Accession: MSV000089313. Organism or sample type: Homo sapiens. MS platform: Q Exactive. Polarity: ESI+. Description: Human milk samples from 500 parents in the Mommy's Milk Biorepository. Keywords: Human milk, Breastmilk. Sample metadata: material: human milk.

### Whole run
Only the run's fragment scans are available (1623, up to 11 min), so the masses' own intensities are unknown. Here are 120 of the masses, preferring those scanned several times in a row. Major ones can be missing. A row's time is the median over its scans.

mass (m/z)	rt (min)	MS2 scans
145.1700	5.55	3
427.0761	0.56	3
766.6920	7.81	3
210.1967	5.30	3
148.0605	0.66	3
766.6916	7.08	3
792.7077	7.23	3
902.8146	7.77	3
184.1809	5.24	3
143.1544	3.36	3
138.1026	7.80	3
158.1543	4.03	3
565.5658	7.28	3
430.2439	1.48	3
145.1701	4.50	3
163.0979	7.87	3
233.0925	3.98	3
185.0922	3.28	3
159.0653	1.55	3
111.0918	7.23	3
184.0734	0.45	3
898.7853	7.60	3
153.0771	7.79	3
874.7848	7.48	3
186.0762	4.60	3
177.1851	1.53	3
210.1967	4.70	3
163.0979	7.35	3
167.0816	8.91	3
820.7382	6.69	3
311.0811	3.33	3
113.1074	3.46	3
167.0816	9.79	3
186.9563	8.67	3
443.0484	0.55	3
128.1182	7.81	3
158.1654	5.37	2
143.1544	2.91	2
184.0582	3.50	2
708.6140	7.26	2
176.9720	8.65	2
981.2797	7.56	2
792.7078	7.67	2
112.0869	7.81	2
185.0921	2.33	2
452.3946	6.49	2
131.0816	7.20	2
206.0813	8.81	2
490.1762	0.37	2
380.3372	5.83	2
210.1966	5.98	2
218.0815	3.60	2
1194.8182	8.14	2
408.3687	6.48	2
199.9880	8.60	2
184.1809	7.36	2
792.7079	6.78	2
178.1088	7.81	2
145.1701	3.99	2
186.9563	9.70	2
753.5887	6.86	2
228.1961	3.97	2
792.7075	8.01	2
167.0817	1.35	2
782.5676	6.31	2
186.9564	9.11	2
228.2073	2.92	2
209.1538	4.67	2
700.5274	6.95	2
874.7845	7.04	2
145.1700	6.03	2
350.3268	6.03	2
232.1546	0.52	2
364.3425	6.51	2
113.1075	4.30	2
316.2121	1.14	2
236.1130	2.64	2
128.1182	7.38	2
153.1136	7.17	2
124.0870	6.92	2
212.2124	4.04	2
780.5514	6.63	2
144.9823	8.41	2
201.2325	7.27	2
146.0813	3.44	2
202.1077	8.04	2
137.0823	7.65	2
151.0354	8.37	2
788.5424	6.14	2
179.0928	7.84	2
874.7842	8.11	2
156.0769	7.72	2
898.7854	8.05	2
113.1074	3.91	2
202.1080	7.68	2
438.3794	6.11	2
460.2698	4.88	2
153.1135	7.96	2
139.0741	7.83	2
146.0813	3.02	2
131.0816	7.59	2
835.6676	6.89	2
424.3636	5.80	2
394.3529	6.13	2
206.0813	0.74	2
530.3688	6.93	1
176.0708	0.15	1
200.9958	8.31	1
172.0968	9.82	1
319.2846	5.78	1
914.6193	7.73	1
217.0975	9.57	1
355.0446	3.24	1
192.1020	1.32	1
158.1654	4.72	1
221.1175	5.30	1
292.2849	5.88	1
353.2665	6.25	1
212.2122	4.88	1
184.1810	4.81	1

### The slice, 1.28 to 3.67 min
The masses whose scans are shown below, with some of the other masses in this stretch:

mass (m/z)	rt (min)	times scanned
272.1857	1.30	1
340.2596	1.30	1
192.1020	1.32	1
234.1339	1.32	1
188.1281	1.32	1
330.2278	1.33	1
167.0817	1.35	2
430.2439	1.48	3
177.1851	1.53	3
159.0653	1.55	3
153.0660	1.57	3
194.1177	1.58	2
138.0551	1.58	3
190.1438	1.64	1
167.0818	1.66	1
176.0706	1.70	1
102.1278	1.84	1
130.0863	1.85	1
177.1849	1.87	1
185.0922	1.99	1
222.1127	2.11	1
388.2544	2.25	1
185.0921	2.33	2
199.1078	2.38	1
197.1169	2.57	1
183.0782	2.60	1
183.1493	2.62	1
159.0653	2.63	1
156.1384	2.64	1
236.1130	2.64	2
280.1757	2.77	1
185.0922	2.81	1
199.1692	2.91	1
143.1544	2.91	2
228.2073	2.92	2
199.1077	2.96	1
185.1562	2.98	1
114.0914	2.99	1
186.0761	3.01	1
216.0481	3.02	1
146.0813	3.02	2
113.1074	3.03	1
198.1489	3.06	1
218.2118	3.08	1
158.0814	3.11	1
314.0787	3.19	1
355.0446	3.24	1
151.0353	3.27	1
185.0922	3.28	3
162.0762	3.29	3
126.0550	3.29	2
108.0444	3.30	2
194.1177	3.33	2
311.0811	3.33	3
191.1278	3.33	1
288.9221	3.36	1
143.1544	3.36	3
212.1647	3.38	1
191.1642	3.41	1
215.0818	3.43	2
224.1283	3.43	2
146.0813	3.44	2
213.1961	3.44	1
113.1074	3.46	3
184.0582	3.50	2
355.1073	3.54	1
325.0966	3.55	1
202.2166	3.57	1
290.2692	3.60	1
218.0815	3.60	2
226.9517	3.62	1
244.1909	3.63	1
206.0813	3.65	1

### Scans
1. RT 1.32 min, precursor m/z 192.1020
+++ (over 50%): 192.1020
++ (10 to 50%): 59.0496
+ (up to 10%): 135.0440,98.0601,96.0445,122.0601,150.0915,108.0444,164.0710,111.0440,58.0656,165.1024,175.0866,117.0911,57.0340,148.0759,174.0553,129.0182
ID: Ion formula C11H14NO2+; adduct and structure open.
Assigned peaks: 57.0340: C3H5O+ loss of C8H9NO | 58.0656: C3H8N+ loss of C8H6O2 | 59.0496: C3H7O+ loss of C8H7NO | 96.0445: C5H6NO+ loss of C6H8O | 98.0601: C5H8NO+ loss of C6H6O | 108.0444: C6H6NO+ loss of C5H8O | 111.0440: C6H7O2+ loss of C5H7N | 122.0601: C7H8NO+ loss of C4H6O | 135.0440: C8H7O2+ loss of C3H7N | 148.0759: C9H10NO+ loss of C2H4O | 150.0915: C9H12NO+ loss of C2H2O | 164.0710: C9H10NO2+ loss of C2H4 | 192.1020: precursor

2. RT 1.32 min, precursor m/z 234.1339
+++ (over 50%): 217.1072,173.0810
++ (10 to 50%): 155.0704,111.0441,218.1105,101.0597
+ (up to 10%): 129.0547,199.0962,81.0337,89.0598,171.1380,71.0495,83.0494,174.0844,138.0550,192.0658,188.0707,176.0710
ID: Ion formula C10H20NO5+; adduct and structure open.
Assigned peaks: 71.0495: C4H7O+ loss of C6H13NO4 | 81.0337: C5H5O+ | 83.0494: C5H7O+ loss of C5H13NO4 | 89.0598: C4H9O2+ loss of C6H11NO3 | 101.0597: C5H9O2+ loss of C5H11NO3 | 111.0441: C6H7O2+ | 129.0547: C6H9O3+ loss of C4H11NO2 | 155.0704: C8H11O3+ | 173.0810: C8H13O4+ loss of C2H7NO | 199.0962: C10H15O4+ loss of H2O + NH3 | 217.1072: C10H17O5+ loss of NH3

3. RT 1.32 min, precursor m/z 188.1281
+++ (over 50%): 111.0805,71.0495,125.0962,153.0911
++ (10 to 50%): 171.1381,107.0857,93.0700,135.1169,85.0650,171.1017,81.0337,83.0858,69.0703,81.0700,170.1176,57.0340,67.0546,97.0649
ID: Likely formula C9H14O3 ([M+NH4]+, ion C9H18NO3+).
Assigned peaks: 57.0340: C3H5O+ loss of C6H13NO2 | 67.0546: C5H7+ loss of C4H11NO3 | 69.0703: C5H9+ loss of C4H9NO3 | 71.0495: C4H7O+ loss of C5H11NO2 | 81.0337: C5H5O+ | 81.0700: C6H9+ loss of C3H9NO3 | 83.0858: C6H11+ loss of C3H7NO3 | 85.0650: C5H9O+ loss of C4H9NO2 | 93.0700: C7H9+ | 97.0649: C6H9O+ loss of C3H9NO2 | 107.0857: C8H11+ | 111.0805: C7H11O+ loss of C2H7NO2 | 125.0962: C8H13O+ loss of CH5NO2 | 153.0911: C9H13O2+ loss of H2O + NH3 | 170.1176: C9H16NO2+ loss of H2O | 171.1017: C9H15O3+ loss of NH3

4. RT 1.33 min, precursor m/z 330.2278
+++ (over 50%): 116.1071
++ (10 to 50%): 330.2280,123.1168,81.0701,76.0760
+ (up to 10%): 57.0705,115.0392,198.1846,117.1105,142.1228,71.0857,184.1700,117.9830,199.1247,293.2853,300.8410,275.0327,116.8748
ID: Likely formula C17H31NO5 ([M+H]+, ion C17H32NO5+). Likely class: Fatty Acyls.
Possible structures for C17H31NO5 [M+H]+ (probability): COCCN1C(C)(C)CC(OC(=O)CCCC(=O)O)CC1(C)C (in silico) 0.09 | COCCN1C(C)(C)CC(OC(=O)CCC(=O)OC)CC1(C)C (in silico) 0.06 | something else 0.85
Assigned peaks: 57.0705: C4H9+ | 71.0857: C5H11+ | 76.0760: C3H10NO+ | 81.0701: C6H9+ | 115.0392: C5H7O3+ | 116.1071: C6H14NO+ | 123.1168: C9H15+ | 142.1228: C8H16NO+ loss of C9H16O4 | 184.1700: C11H22NO+ loss of C6H10O4 | 198.1846: C12H24NO+ loss of C5H8O4 | 330.2280: precursor

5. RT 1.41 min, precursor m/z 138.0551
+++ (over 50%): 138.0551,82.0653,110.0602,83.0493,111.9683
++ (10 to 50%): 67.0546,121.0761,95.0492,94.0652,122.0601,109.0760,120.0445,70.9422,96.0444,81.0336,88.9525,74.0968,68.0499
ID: Ion formula C7H8NO2+; adduct and structure open.
Assigned peaks: 67.0546: C5H7+ loss of C2HNO2 | 68.0499: C4H6N+ loss of C3H2O2 | 81.0336: C5H5O+ loss of C2H3NO | 82.0653: C5H8N+ loss of C2O2 | 83.0493: C5H7O+ loss of C2HNO | 94.0652: C6H8N+ loss of CO2 | 95.0492: C6H7O+ loss of HNCO | 96.0444: C5H6NO+ loss of C2H2O | 110.0602: C6H8NO+ loss of CO | 120.0445: C7H6NO+ loss of H2O | 138.0551: precursor

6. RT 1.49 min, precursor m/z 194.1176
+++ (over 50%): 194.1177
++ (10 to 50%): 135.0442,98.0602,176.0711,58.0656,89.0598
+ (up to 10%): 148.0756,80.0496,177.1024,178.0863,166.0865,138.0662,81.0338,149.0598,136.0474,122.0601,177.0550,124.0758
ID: Ion formula C11H16NO2+; adduct and structure open.
Possible structures (probability): (3-carboxyphenyl)methyl-trimethylazanium, C[N+](C)(C)Cc1cccc(C(=O)O)c1 as [M]+ 0.21 | (4-carboxyphenyl)methyl-trimethylazanium, C[N+](C)(C)Cc1ccc(C(=O)O)cc1 as [M]+ 0.15 | 1,3-Benzodioxolylbutanamine, CCC(N)Cc1ccc2c(c1)OCO2 as [M+H]+ 0.08 | C[N+](C)(C)Cc1ccc2c(c1)OCO2 as [M]+ (in silico) 0.03 | something else 0.53
Assigned peaks: 58.0656: C3H8N+ loss of C8H8O2 | 80.0496: C5H6N+ loss of C6H10O2 | 81.0338: C5H5O+ loss of C6H11NO | 98.0602: C5H8NO+ loss of C6H8O | 122.0601: C7H8NO+ loss of C4H8O | 124.0758: C7H10NO+ loss of C4H6O | 135.0442: C8H7O2+ loss of C3H9N | 148.0756: C9H10NO+ loss of C2H6O | 149.0598: C9H9O2+ loss of C2H7N | 166.0865: C9H12NO2+ loss of C2H4 | 178.0863: C10H12NO2+ loss of CH4 | 194.1177: precursor

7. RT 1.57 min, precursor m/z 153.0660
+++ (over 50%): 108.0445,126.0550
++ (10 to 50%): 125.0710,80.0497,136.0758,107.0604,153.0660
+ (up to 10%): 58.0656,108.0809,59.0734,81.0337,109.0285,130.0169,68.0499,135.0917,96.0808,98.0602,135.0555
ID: Likely formula C7H8N2O2 ([M+H]+, ion C7H9N2O2+).
Assigned peaks: 68.0499: C4H6N+ loss of C3H3NO2 | 80.0497: C5H6N+ loss of C2H3NO2 | 81.0337: C5H5O+ loss of C2H4N2O | 98.0602: C5H8NO+ loss of C2HNO | 107.0604: C6H7N2+ loss of CH2O2 | 108.0445: C6H6NO+ loss of CH3NO | 109.0285: C6H5O2+ loss of CH4N2 | 125.0710: C6H9N2O+ loss of CO | 126.0550: C6H8NO2+ loss of HCN | 153.0660: precursor

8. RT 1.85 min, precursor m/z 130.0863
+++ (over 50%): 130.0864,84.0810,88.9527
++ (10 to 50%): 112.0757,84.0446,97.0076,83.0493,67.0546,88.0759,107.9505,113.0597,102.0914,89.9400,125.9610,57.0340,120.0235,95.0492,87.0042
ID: Ion formula C6H12NO2+; adduct and structure open.
Possible structures (probability): Afegostat, OCC1CNCC(O)C1O as [M+H-H2O]+ 0.10 | Nipecotic acid, O=C(O)C1CCCNC1 as [M+H]+ 0.10 | 4-hydroxy-3-methylpiperidin-2-one, CC1C(=O)NCCC1O as [M+H]+ 0.03 | something else 0.77
Assigned peaks: 57.0340: C3H5O+ loss of C3H7NO | 67.0546: C5H7+ loss of CH5NO2 | 83.0493: C5H7O+ loss of CH5NO | 84.0446: C4H6NO+ loss of C2H6O | 84.0810: C5H10N+ loss of CH2O2 | 88.0759: C4H10NO+ loss of C2H2O | 95.0492: C6H7O+ loss of H2O + NH3 | 102.0914: C5H12NO+ loss of CO | 112.0757: C6H10NO+ loss of H2O | 113.0597: C6H9O2+ loss of NH3 | 130.0864: precursor

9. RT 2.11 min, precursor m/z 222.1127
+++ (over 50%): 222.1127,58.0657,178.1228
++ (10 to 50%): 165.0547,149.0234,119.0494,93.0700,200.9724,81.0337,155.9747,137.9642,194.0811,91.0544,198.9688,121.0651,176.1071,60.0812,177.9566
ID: Ion formula C12H16NO3+; adduct and structure open.
Assigned peaks: 58.0657: C3H8N+ loss of C9H8O3 | 60.0812: C3H10N+ loss of C9H6O3 | 81.0337: C5H5O+ loss of C7H11NO2 | 91.0544: C7H7+ loss of C5H9NO3 | 93.0700: C7H9+ loss of C5H7NO3 | 119.0494: C8H7O+ loss of C4H9NO2 | 121.0651: C8H9O+ loss of C4H7NO2 | 149.0234: C8H5O3+ loss of C4H11N | 165.0547: C9H9O3+ loss of C3H7N | 176.1071: C11H14NO+ loss of CH2O2 | 178.1228: C11H16NO+ loss of CO2 | 194.0811: C10H12NO3+ loss of C2H4 | 222.1127: precursor

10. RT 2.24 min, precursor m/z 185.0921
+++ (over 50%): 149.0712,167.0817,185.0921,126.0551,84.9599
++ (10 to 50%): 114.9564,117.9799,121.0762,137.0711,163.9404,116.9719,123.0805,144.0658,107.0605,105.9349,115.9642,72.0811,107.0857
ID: Ion formula C8H13N2O3+; adduct and structure open.
Possible structures for C8H12N2O3 [M+H]+ (probability): 4-pyrazin-2-ylbutane-1,2,3-triol, OCC(O)C(O)Cc1cnccn1 0.22 | 3-[3-(hydroxymethyl)pyrazin-2-yl]propane-1,2-diol, OCc1nccnc1CC(O)CO 0.06 | something else 0.72
Assigned peaks: 72.0811: C4H10N+ loss of C4H3NO3 | 107.0605: C6H7N2+ loss of C2H6O3 | 121.0762: C7H9N2+ loss of CH2O2 + H2O | 126.0551: C6H8NO2+ loss of C2H5NO | 137.0711: C7H9N2O+ loss of CH4O2 | 144.0658: C6H10NO3+ loss of C2H3N | 149.0712: C8H9N2O+ loss of 2 H2O | 167.0817: C8H11N2O2+ loss of H2O | 185.0921: precursor

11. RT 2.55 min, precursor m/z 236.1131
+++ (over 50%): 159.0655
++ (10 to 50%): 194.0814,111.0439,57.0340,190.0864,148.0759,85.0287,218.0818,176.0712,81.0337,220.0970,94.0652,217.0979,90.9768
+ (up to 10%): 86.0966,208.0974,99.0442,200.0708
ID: Ion formula C9H18NO6+; adduct and structure open.
Assigned peaks: 57.0340: C3H5O+ loss of C6H13NO5 | 81.0337: C5H5O+ | 85.0287: C4H5O2+ loss of C5H13NO4 | 86.0966: C5H12N+ loss of C4H6O6 | 94.0652: C6H8N+ | 99.0442: C5H7O2+ loss of C4H11NO4 | 111.0439: C6H7O2+ | 159.0655: C7H11O4+ loss of C2H7NO2

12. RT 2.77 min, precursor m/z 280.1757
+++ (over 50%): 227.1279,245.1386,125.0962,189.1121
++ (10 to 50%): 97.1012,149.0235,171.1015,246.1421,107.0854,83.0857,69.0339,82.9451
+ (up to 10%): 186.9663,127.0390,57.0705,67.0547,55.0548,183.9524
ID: Likely formula C12H22O6 ([M+NH4]+, ion C12H26NO6+).
Assigned peaks: 55.0548: C4H7+ | 57.0705: C4H9+ | 67.0547: C5H7+ | 69.0339: C4H5O+ | 83.0857: C6H11+ loss of C6H15NO6 | 97.1012: C7H13+ loss of C5H13NO6 | 107.0854: C8H11+ | 125.0962: C8H13O+ | 127.0390: C6H7O3+ | 171.1015: C9H15O3+ | 189.1121: C9H17O4+ loss of C3H9NO2 | 227.1279: C12H19O4+ loss of 2 H2O + NH3 | 245.1386: C12H21O5+ loss of H2O + NH3

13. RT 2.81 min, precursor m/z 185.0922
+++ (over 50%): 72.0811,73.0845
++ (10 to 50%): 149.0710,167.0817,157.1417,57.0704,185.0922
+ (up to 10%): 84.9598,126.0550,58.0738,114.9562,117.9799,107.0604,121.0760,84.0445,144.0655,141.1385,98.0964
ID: Ion formula C8H13N2O3+; adduct and structure open.
Possible structures for C8H12N2O3 [M+H]+ (probability): 4-pyrazin-2-ylbutane-1,2,3-triol, OCC(O)C(O)Cc1cnccn1 0.14 | something else 0.86
Assigned peaks: 57.0704: C4H9+ loss of C4H4N2O3 | 72.0811: C4H10N+ loss of C4H3NO3 | 84.0445: C4H6NO+ loss of C4H7NO2 | 107.0604: C6H7N2+ loss of C2H6O3 | 121.0760: C7H9N2+ loss of CH2O2 + H2O | 126.0550: C6H8NO2+ loss of C2H5NO | 144.0655: C6H10NO3+ loss of C2H3N | 149.0710: C8H9N2O+ loss of 2 H2O | 167.0817: C8H11N2O2+ loss of H2O | 185.0922: precursor

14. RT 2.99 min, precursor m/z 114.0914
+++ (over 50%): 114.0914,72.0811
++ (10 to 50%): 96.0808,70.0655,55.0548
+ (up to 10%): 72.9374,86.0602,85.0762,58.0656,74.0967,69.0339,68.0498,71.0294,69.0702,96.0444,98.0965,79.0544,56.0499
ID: Ion formula C6H12NO+; adduct and structure open.
Assigned peaks: 55.0548: C4H7+ loss of C2H5NO | 56.0499: C3H6N+ loss of C3H6O | 58.0656: C3H8N+ loss of C3H4O | 68.0498: C4H6N+ loss of C2H6O | 69.0339: C4H5O+ loss of C2H7N | 69.0702: C5H9+ loss of CH3NO | 70.0655: C4H8N+ loss of C2H4O | 72.0811: C4H10N+ loss of C2H2O | 79.0544: C6H7+ loss of H2O + NH3 | 86.0602: C4H8NO+ loss of C2H4 | 96.0808: C6H10N+ loss of H2O | 114.0914: precursor

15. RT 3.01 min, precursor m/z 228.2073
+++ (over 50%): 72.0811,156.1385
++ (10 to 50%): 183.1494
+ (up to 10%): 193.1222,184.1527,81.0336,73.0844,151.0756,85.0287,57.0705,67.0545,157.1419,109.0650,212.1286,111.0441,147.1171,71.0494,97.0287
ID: Ion formula C12H26N3O+; adduct and structure open.
Assigned peaks: 72.0811: C4H10N+ loss of C8H16N2O | 81.0336: C5H5O+ | 156.1385: C9H18NO+ loss of C3H8N2 | 183.1494: C10H19N2O+ loss of C2H7N

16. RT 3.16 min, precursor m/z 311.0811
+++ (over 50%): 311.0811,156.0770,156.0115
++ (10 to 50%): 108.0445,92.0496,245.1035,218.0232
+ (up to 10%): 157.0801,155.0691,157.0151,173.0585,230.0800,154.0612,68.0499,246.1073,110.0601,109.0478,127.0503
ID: [M+H]+ of Sulfadimethoxine (C12H14N4O4S); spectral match. COc1cc(NS(=O)(=O)c2ccc(N)cc2)nc(OC)n1 The spectrum does not separate it from Sulfadoxine (COc1ncnc(NS(=O)(=O)c2ccc(N)cc2)c1OC). (Benzenoids > Benzene and substituted derivatives).
Assigned peaks: 92.0496: C6H6N+ | 108.0445: C6H6NO+ | 110.0601: C6H8NO+ | 127.0503: C5H7N2O2+ loss of C7H8N2O2S | 154.0612: C6H8N3O2+ loss of C6H7NO2S | 156.0115: C6H6NO2S+ loss of C6H9N3O2 | 156.0770: C6H10N3O2+ loss of C6H5NO2S | 218.0232: C6H8N3O4S+ loss of C6H7N | 245.1035: C12H13N4O2+ loss of H2O2S | 311.0811: precursor

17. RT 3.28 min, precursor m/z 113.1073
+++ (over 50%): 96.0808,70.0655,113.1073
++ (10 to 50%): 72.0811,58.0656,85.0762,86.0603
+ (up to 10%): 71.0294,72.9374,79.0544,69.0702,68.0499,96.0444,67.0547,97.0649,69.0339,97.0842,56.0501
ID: Ion formula C6H13N2+; adduct and structure open.
Assigned peaks: 56.0501: C3H6N+ loss of C3H7N | 58.0656: C3H8N+ loss of C3H5N | 67.0547: C5H7+ loss of CH6N2 | 68.0499: C4H6N+ loss of C2H7N | 69.0702: C5H9+ loss of CH4N2 | 70.0655: C4H8N+ loss of C2H5N | 72.0811: C4H10N+ loss of C2H3N | 85.0762: C4H9N2+ loss of C2H4 | 96.0808: C6H10N+ loss of NH3 | 113.1073: precursor

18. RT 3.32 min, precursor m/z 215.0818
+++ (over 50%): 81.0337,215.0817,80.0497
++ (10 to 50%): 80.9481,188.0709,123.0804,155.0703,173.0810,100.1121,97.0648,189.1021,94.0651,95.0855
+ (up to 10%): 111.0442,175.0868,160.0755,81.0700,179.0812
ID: Ion formula C12H11N2O2+; adduct and structure open.
Assigned peaks: 80.0497: C5H6N+ loss of C7H5NO2 | 81.0337: C5H5O+ loss of C7H6N2O | 94.0651: C6H8N+ loss of C6H3NO2 | 111.0442: C6H7O2+ loss of C6H4N2 | 160.0755: C10H10NO+ loss of C2HNO | 188.0709: C11H10NO2+ loss of HCN | 215.0817: precursor

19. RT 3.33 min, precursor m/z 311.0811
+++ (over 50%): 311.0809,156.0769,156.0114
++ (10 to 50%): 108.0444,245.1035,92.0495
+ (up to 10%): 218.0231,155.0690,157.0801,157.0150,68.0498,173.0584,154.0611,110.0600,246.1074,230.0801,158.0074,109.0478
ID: Neutral formula C12H14N4O4S ([M+H]+); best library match Sulfadimethoxine, SMILES COc1cc(NS(=O)(=O)c2ccc(N)cc2)nc(OC)n1. Alternative with the same formula: Sulfadoxine (COc1ncnc(NS(=O)(=O)c2ccc(N)cc2)c1OC). Compound class: Benzenoids > Benzene and substituted derivatives.
Assigned peaks: 92.0495: C6H6N+ | 108.0444: C6H6NO+ | 110.0600: C6H8NO+ | 154.0611: C6H8N3O2+ loss of C6H7NO2S | 156.0114: C6H6NO2S+ loss of C6H9N3O2 | 156.0769: C6H10N3O2+ loss of C6H5NO2S | 218.0231: C6H8N3O4S+ loss of C6H7N | 245.1035: C12H13N4O2+ loss of H2O2S | 311.0809: precursor

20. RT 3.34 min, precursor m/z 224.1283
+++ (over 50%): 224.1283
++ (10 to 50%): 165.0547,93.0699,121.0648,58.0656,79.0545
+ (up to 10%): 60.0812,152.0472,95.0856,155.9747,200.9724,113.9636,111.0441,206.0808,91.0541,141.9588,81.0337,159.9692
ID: Ion formula C12H18NO3+; adduct and structure open.
Assigned peaks: 58.0656: C3H8N+ loss of C9H10O3 | 60.0812: C3H10N+ loss of C9H8O3 | 79.0545: C6H7+ loss of C6H11NO3 | 81.0337: C5H5O+ loss of C7H13NO2 | 91.0541: C7H7+ loss of C5H11NO3 | 93.0699: C7H9+ loss of C5H9NO3 | 95.0856: C7H11+ loss of C5H7NO3 | 111.0441: C6H7O2+ loss of C6H11NO | 121.0648: C8H9O+ loss of C4H9NO2 | 152.0472: C8H8O3+• | 165.0547: C9H9O3+ loss of C3H9N | 224.1283: precursor

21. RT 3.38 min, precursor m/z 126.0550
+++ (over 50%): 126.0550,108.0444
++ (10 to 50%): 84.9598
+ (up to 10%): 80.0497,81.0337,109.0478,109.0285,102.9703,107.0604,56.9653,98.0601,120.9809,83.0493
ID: Likely formula C6H7NO2 ([M+H]+, ion C6H8NO2+). Likely class: Phenols.
Possible structures for C6H7NO2 [M+H]+ (probability): 4-aminobenzene-1,3-diol, Nc1ccc(O)cc1O 0.11 | 4-Aminocatechol, Nc1ccc(O)c(O)c1 0.11 | 3-aminobenzene-1,2-diol, Nc1cccc(O)c1O 0.07 | 2-aminobenzene-1,3-diol, Nc1c(O)cccc1O 0.05 | aminohydroquinone, Nc1cc(O)ccc1O 0.04 | something else 0.62
Assigned peaks: 80.0497: C5H6N+ loss of CH2O2 | 81.0337: C5H5O+ loss of CH3NO | 108.0444: C6H6NO+ loss of H2O | 109.0285: C6H5O2+ loss of NH3 | 126.0550: precursor

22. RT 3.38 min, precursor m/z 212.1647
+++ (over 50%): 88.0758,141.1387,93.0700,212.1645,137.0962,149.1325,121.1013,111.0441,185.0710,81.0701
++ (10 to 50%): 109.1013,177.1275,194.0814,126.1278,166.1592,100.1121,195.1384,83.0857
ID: Ion formula C12H22NO2+; adduct and structure open.
Assigned peaks: 81.0701: C6H9+ loss of C6H13NO2 | 83.0857: C6H11+ loss of C6H11NO2 | 88.0758: C4H10NO+ loss of C8H12O | 93.0700: C7H9+ loss of C5H13NO2 | 100.1121: C6H14N+ loss of C6H8O2 | 109.1013: C8H13+ loss of C4H9NO2 | 111.0441: C6H7O2+ loss of C6H15N | 121.1013: C9H13+ loss of C3H9NO2 | 126.1278: C8H16N+ loss of C4H6O2 | 137.0962: C9H13O+ loss of C3H9NO | 149.1325: C11H17+ loss of CH5NO2 | 166.1592: C11H20N+ loss of CH2O2 | 177.1275: C12H17O+ loss of H2O + NH3 | 195.1384: C12H19O2+ loss of NH3 | 212.1645: precursor

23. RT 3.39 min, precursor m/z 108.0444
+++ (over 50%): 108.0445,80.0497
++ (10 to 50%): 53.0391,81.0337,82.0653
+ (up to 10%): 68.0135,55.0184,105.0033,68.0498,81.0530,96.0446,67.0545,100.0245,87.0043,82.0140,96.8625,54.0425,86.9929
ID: Ion formula C6H6NO+; adduct and structure open.
Possible structures (probability): 3-amino-4-hydroxycyclohexa-2,5-dien-1-one, NC1=CC(=O)C=CC1O as [M+H-H2O]+ 0.18 | Pyridine-3-carbaldehyde, O=Cc1cccnc1 as [M+H]+ 0.05 | something else 0.77
Assigned peaks: 53.0391: C4H5+ loss of C2HNO | 55.0184: C3H3O+ loss of C3H3N | 68.0135: C3H2NO+ loss of C3H4 | 80.0497: C5H6N+ loss of CO | 81.0337: C5H5O+ loss of HCN | 108.0445: precursor

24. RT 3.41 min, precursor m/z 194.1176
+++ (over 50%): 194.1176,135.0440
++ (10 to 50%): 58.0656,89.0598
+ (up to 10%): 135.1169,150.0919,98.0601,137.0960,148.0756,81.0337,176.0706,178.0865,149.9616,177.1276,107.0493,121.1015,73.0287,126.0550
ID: Ion formula C11H16NO2+; adduct and structure open.
Possible structures for C11H15NO2 [M+H]+ (probability): 1,3-Benzodioxolylbutanamine, CCC(N)Cc1ccc2c(c1)OCO2 0.16 | 3,4-Methylenedioxy-N-methylamphetamine (MDMA), CNC(C)Cc1ccc2c(c1)OCO2 0.05 | Butyl 4-aminobenzoate, CCCCOC(=O)c1ccc(N)cc1 0.03 | something else 0.76
Assigned peaks: 58.0656: C3H8N+ loss of C8H8O2 | 73.0287: C3H5O2+ loss of C8H11N | 81.0337: C5H5O+ loss of C6H11NO | 98.0601: C5H8NO+ loss of C6H8O | 107.0493: C7H7O+ loss of C4H9NO | 121.1015: C9H13+ loss of C2H3NO2 | 126.0550: C6H8NO2+ loss of C5H8 | 135.0440: C8H7O2+ loss of C3H9N | 135.1169: C10H15+ loss of CHNO2 | 137.0960: C9H13O+ loss of C2H3NO | 148.0756: C9H10NO+ loss of C2H6O | 150.0919: C9H12NO+ loss of C2H4O | 178.0865: C10H12NO2+ loss of CH4 | 194.1176: precursor

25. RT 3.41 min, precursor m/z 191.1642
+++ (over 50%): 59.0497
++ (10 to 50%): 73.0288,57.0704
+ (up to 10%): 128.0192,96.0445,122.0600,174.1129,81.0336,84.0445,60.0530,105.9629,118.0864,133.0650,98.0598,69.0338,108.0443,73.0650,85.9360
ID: Likely formula C10H22O3 ([M+H]+, ion C10H23O3+). Likely class: Organooxygen compounds.
Possible structures for C10H22O3 [M+H]+ (probability): 1-(1-butoxypropan-2-yloxy)propan-2-ol, CCCCOCC(C)OCC(C)O 0.22 | 2-(2-butoxypropoxy)propan-1-ol, CCCCOC(C)COC(C)CO 0.06 | 3-(3-butoxypropoxy)propan-1-ol, CCCCOCCCOCCCO (in silico) 0.04 | something else 0.68
Assigned peaks: 57.0704: C4H9+ loss of C6H14O3 | 59.0497: C3H7O+ loss of C7H16O2 | 73.0288: C3H5O2+

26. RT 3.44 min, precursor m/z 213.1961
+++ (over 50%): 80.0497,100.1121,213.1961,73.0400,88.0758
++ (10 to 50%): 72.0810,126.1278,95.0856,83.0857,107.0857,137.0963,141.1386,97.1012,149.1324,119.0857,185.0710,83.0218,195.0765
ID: Likely formula C12H24N2O ([M+H]+, ion C12H25N2O+). This scan alone may not settle the call.
Assigned peaks: 72.0810: C4H10N+ loss of C8H15NO | 73.0400: C2H5N2O+ loss of C10H20 | 80.0497: C5H6N+ | 83.0857: C6H11+ loss of C6H14N2O | 88.0758: C4H10NO+ loss of C8H15N | 95.0856: C7H11+ loss of C5H14N2O | 97.1012: C7H13+ loss of C5H12N2O | 100.1121: C6H14N+ loss of C6H11NO | 107.0857: C8H11+ | 126.1278: C8H16N+ loss of C4H9NO | 141.1386: C8H17N2+ loss of C4H8O | 149.1324: C11H17+ | 213.1961: precursor

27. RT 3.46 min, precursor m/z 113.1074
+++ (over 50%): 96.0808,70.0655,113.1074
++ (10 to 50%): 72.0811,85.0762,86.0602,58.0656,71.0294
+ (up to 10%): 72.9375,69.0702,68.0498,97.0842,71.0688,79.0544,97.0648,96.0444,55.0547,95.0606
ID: Ion formula C6H13N2+; adduct and structure open.
Assigned peaks: 55.0547: C4H7+ loss of C2H6N2 | 58.0656: C3H8N+ loss of C3H5N | 68.0498: C4H6N+ loss of C2H7N | 69.0702: C5H9+ loss of CH4N2 | 70.0655: C4H8N+ loss of C2H5N | 72.0811: C4H10N+ loss of C2H3N | 85.0762: C4H9N2+ loss of C2H4 | 96.0808: C6H10N+ loss of NH3 | 113.1074: precursor

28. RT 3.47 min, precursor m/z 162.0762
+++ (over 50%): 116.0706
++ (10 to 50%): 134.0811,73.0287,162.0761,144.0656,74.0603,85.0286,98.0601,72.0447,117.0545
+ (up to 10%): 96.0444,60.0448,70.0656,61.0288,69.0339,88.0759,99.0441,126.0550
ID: Ion formula C6H12NO4+; adduct and structure open.
Assigned peaks: 60.0448: C2H6NO+ loss of C4H6O3 | 61.0288: C2H5O2+ loss of C4H7NO2 | 69.0339: C4H5O+ loss of C2H7NO3 | 70.0656: C4H8N+ loss of C2H4O4 | 72.0447: C3H6NO+ loss of C3H6O3 | 73.0287: C3H5O2+ loss of C3H7NO2 | 74.0603: C3H8NO+ loss of C3H4O3 | 85.0286: C4H5O2+ loss of C2H7NO2 | 88.0759: C4H10NO+ loss of C2H2O3 | 96.0444: C5H6NO+ | 98.0601: C5H8NO+ loss of CH2O2 + H2O | 99.0441: C5H7O2+ loss of CH5NO2 | 116.0706: C5H10NO2+ loss of CH2O2 | 117.0545: C5H9O3+ loss of CH3NO | 126.0550: C6H8NO2+ loss of 2 H2O | 134.0811: C5H12NO3+ loss of CO | 144.0656: C6H10NO3+ loss of H2O | 162.0761: precursor

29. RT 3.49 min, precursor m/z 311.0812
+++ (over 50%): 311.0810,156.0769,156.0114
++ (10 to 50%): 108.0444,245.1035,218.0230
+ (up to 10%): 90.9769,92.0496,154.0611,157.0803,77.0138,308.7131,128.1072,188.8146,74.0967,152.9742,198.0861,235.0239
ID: [M+H]+ of Sulfadimethoxine (C12H14N4O4S); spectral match. c1cc(S(=O)(=O)Nc2cc(OC)nc(OC)n2)ccc1N Could also be Sulfadoxine (COc1ncnc(NS(=O)(=O)c2ccc(N)cc2)c1OC). (Benzenoids > Benzene and substituted derivatives).
Assigned peaks: 108.0444: C6H6NO+ | 156.0114: C6H6NO2S+ loss of C6H9N3O2 | 156.0769: C6H10N3O2+ loss of C6H5NO2S | 218.0230: C6H8N3O4S+ loss of C6H7N | 245.1035: C12H13N4O2+ loss of H2O2S | 311.0810: precursor

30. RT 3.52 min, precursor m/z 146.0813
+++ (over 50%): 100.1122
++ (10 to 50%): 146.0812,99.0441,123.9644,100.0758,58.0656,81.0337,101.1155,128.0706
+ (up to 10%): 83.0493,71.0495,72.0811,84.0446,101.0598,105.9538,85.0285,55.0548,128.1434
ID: Ion formula C6H12NO3+; adduct and structure open. Some main peaks are unassigned, so the spectrum may be mixed.

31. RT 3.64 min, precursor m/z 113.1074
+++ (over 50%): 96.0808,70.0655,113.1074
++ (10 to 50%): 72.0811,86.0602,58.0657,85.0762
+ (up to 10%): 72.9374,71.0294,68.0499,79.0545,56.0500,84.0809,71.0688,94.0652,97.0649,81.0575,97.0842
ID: Ion formula C6H13N2+; adduct and structure open.
Assigned peaks: 56.0500: C3H6N+ loss of C3H7N | 58.0657: C3H8N+ loss of C3H5N | 68.0499: C4H6N+ loss of C2H7N | 70.0655: C4H8N+ loss of C2H5N | 72.0811: C4H10N+ loss of C2H3N | 84.0809: C5H10N+ loss of CH3N | 85.0762: C4H9N2+ loss of C2H4 | 96.0808: C6H10N+ loss of NH3 | 113.1074: precursor

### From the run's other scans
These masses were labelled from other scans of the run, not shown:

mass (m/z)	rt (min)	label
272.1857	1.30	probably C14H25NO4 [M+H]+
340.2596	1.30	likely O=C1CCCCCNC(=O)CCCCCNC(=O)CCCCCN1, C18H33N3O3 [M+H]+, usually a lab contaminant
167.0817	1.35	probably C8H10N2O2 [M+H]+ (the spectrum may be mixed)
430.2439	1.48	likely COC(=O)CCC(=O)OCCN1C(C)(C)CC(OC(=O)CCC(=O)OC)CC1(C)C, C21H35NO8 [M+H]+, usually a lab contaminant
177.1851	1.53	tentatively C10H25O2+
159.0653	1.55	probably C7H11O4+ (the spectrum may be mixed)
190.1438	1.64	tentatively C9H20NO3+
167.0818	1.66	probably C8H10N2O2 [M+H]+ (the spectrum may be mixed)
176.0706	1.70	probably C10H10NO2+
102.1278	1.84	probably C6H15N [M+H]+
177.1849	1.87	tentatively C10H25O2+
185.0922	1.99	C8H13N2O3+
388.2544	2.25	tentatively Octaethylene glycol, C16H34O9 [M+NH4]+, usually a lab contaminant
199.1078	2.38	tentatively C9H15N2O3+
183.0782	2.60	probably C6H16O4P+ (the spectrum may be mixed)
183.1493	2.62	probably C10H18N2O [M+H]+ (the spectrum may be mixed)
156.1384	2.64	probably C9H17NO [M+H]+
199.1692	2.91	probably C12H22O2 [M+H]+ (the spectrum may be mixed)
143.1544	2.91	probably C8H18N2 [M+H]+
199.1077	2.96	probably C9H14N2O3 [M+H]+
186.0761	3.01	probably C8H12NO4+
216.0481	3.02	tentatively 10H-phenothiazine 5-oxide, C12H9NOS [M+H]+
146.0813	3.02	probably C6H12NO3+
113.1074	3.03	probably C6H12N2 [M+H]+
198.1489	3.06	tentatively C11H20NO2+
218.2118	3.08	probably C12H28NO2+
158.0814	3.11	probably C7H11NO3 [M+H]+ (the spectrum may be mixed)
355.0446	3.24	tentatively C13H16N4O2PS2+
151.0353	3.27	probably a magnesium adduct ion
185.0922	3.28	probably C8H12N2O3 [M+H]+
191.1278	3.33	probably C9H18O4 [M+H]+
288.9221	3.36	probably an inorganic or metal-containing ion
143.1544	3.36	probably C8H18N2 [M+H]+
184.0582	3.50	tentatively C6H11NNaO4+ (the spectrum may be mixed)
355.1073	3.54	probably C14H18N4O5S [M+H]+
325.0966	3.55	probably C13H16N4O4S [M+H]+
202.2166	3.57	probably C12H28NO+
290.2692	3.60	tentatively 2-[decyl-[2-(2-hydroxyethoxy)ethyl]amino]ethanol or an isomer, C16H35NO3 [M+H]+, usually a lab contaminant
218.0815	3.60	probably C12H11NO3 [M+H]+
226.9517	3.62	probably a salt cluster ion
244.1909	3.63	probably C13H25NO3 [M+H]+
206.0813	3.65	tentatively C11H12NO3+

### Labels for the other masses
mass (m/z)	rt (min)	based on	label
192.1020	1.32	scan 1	C11H14NO2+
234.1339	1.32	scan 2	C10H20NO5+
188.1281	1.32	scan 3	probably C9H14O3 [M+NH4]+
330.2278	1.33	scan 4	probably C17H31NO5 [M+H]+
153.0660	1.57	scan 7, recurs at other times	probably C7H8N2O2 [M+H]+ (perhaps background, or a peak's tail)
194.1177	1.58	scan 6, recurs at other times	C11H16NO2+ (perhaps background, or a peak's tail)
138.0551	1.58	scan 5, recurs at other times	C7H8NO2+ (perhaps background, or a peak's tail)
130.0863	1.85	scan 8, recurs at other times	C6H12NO2+ (perhaps background, or a peak's tail)
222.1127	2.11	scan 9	C12H16NO3+
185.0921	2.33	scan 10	C8H13N2O3+
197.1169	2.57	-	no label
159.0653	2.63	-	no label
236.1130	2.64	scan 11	C9H18NO6+
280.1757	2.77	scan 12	probably C12H22O6 [M+NH4]+
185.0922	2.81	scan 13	C8H13N2O3+
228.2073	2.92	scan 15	C12H26N3O+
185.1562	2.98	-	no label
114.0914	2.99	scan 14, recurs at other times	C6H12NO+ (perhaps background, or a peak's tail)
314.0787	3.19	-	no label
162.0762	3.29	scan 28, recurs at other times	C6H12NO4+ (perhaps background, or a peak's tail)
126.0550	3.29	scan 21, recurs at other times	probably C6H7NO2 [M+H]+ (perhaps background, or a peak's tail)
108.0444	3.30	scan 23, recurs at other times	C6H6NO+ (perhaps background, or a peak's tail)
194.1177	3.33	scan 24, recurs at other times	C11H16NO2+ (perhaps background, or a peak's tail)
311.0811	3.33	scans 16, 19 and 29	putatively Sulfadimethoxine or an isomer, C12H14N4O4S [M+H]+, often an added standard
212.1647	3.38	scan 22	C12H22NO2+
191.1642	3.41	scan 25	probably C10H22O3 [M+H]+
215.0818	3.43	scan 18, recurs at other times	C12H11N2O2+ (perhaps background, or a peak's tail)
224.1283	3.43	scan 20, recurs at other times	C12H18NO3+ (perhaps background, or a peak's tail)
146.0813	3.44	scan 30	probably C6H12NO3+ (the spectrum may be mixed)
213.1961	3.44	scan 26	probably C12H24N2O [M+H]+
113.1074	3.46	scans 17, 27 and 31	C6H13N2+